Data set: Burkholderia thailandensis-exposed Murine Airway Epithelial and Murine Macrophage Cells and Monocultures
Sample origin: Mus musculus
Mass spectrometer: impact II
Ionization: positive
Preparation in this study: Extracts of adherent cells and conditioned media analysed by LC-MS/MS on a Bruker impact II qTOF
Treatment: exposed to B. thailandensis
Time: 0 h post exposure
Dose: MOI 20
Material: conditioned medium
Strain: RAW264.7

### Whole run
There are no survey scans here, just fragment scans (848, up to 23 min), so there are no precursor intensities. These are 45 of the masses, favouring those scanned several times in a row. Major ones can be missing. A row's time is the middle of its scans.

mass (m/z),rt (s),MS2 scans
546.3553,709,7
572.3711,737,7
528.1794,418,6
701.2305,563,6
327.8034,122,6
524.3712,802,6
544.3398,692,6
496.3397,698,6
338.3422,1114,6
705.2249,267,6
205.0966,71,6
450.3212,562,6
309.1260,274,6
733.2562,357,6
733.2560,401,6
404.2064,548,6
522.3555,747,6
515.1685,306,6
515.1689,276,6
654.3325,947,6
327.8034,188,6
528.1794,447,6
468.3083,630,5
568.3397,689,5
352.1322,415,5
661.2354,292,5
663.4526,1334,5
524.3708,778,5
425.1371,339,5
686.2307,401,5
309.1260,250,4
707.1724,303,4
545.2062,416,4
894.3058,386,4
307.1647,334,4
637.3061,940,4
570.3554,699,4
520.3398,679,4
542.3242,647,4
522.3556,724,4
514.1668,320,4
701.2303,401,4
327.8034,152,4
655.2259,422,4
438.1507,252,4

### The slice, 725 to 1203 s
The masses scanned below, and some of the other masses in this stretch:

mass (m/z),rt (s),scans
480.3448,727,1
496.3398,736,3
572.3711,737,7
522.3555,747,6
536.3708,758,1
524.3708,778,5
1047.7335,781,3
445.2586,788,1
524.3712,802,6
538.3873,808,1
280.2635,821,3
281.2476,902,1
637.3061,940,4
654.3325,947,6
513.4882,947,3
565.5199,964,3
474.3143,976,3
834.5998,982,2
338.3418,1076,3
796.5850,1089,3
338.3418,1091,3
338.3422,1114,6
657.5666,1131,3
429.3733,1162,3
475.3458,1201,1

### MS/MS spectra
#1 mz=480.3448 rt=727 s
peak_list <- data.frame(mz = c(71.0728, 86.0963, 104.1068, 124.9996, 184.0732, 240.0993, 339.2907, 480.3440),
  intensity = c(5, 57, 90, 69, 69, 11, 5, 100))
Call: C24H51NO6P+; most likely C24H50NO6P as [M+H]+. No structure assigned. Class: Glycerophospholipids.
Peaks:
- 480.3440: C24H51NO6P+ precursor
- 339.2907: C21H39O3+
- 240.0993: C8H19NO5P+
- 184.0732: C5H15NO4P+
- 124.9996: C2H6O4P+
- 104.1068: C5H14NO+
- 86.0963: C5H12N+

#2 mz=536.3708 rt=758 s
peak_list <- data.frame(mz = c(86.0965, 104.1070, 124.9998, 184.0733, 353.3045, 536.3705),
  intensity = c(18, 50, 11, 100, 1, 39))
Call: [M+H]+ of LPC 19:1, C27H54NO7P (rule-based lipid annotation).
Peaks:
- 536.3705: C27H55NO7P+ precursor
- 184.0733: C5H15NO4P+
- 124.9998: C2H6O4P+
- 104.1070: C5H14NO+
- 86.0965: C5H12N+

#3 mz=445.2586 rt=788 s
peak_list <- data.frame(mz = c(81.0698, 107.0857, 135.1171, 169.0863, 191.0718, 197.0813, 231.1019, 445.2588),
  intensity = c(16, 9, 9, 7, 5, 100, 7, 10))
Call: Ion formula probably C26H37O6+.
Peaks:
- 445.2588: C26H37O6+ precursor
- 231.1019: C14H15O3+
- 197.0813: C10H13O4+
- 169.0863: C9H13O3+
- 135.1171: C10H15+
- 107.0857: C8H11+
- 81.0698: C6H9+

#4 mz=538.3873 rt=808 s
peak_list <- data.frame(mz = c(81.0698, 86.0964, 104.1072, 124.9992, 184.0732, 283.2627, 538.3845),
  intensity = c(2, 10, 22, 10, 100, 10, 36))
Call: Level 3: LPC 19:0 | C27H56NO7P | [M+H]+.
Peaks:
- 538.3845: C27H57NO7P+ precursor
- 283.2627: C18H35O2+
- 184.0732: C5H15NO4P+
- 124.9992: C2H6O4P+
- 104.1072: C5H14NO+
- 86.0964: C5H12N+

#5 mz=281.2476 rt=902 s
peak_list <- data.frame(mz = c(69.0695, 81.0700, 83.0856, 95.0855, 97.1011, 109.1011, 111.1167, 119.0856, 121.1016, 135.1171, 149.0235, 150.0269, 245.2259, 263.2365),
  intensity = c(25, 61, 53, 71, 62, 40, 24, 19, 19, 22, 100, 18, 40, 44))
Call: Ion formula C18H33O2+; adduct and structure open. Class: Fatty Acyls.
Peaks:
- 263.2365: C18H31O+ (H2O lost)
- 245.2259: C18H29+ (2 H2O lost)
- 135.1171: C10H15+
- 121.1016: C9H13+
- 119.0856: C9H11+
- 111.1167: C8H15+
- 109.1011: C8H13+
- 97.1011: C7H13+
- 95.0855: C7H11+
- 83.0856: C6H11+
- 81.0700: C6H9+
- 69.0695: C5H9+

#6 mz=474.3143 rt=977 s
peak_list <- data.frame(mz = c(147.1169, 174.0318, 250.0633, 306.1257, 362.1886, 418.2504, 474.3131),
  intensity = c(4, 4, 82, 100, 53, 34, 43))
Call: Ion formula probably C28H45NO3P+. Class: Benzene and substituted derivatives.
Peaks:
- 474.3131: C28H45NO3P+ precursor
- 418.2504: C24H37NO3P+ (C4H8 lost)
- 362.1886: C20H29NO3P+
- 306.1257: C16H21NO3P+
- 250.0633: C12H13NO3P+
Structure candidates for C28H44NO3P [M+H]+, most likely first:
- 18% CC(C)(C)c1ccc(OP(N)(=O)Oc2ccc(C(C)(C)C)cc2C(C)(C)C)c(C(C)(C)C)c1 (in silico)
- 82% none of these

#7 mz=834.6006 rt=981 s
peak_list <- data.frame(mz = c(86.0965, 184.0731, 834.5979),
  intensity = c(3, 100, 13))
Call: Likely the lipid PC 40:6 (C48H84NO8P, [M+H]+).
Peaks:
- 834.5979: C48H85NO8P+ precursor
- 184.0731: C5H15NO4P+

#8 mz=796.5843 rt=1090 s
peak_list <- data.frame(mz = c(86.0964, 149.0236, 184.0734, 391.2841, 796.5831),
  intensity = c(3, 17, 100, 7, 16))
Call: C45H83NO8P+; most likely C45H82NO8P as [M+H]+. No structure assigned. Class: Glycerophospholipids.
Peaks:
- 796.5831: C45H83NO8P+ precursor
- 391.2841: C24H39O4+
- 184.0734: C5H15NO4P+
- 149.0236: C8H5O3+

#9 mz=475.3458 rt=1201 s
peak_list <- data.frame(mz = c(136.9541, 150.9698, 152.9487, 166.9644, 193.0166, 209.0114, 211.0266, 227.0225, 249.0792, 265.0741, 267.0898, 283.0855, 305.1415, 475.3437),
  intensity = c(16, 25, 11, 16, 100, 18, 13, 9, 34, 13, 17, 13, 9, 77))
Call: Formula candidates: C26H51O5S+ 0.12. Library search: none.

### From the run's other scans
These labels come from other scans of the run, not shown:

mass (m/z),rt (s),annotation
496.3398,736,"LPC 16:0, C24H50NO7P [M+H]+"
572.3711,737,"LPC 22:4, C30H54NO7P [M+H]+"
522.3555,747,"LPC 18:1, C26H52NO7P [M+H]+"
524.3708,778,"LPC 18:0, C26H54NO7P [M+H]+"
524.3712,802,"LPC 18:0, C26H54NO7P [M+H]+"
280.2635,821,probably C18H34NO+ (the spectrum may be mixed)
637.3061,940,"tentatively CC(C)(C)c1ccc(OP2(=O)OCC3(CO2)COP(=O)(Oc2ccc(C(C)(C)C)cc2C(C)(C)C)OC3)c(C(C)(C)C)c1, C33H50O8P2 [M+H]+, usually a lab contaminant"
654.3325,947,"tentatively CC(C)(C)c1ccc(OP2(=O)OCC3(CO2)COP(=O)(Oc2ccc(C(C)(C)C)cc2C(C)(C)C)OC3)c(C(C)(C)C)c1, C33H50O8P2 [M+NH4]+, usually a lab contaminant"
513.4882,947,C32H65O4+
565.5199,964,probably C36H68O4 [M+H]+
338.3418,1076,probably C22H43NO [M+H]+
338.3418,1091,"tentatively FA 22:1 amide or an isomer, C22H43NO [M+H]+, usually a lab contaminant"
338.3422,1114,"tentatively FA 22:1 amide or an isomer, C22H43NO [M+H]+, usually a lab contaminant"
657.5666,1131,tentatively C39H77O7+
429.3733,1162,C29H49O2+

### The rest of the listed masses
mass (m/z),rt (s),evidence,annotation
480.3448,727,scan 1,probably C24H50NO6P [M+H]+
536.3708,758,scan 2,"LPC 19:1, C27H54NO7P [M+H]+"
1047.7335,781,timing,probably [2M+H]+ of the molecule that gives 524.3708 (LPC 18:0)
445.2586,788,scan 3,tentatively C26H37O6+
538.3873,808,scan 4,"LPC 19:0, C27H56NO7P [M+H]+"
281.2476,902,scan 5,C18H33O2+
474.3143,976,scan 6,tentatively C28H45NO3P+
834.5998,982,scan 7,"likely PC 40:6, C48H84NO8P [M+H]+"
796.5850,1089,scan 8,probably C45H82NO8P [M+H]+
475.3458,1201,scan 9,unknown

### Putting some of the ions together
- At 778 s, 2 masses probably come from one molecule, LPC 18:0 (C26H54NO7P): 524.3708 [M+H]+ and 1047.7335 [2M+H]+.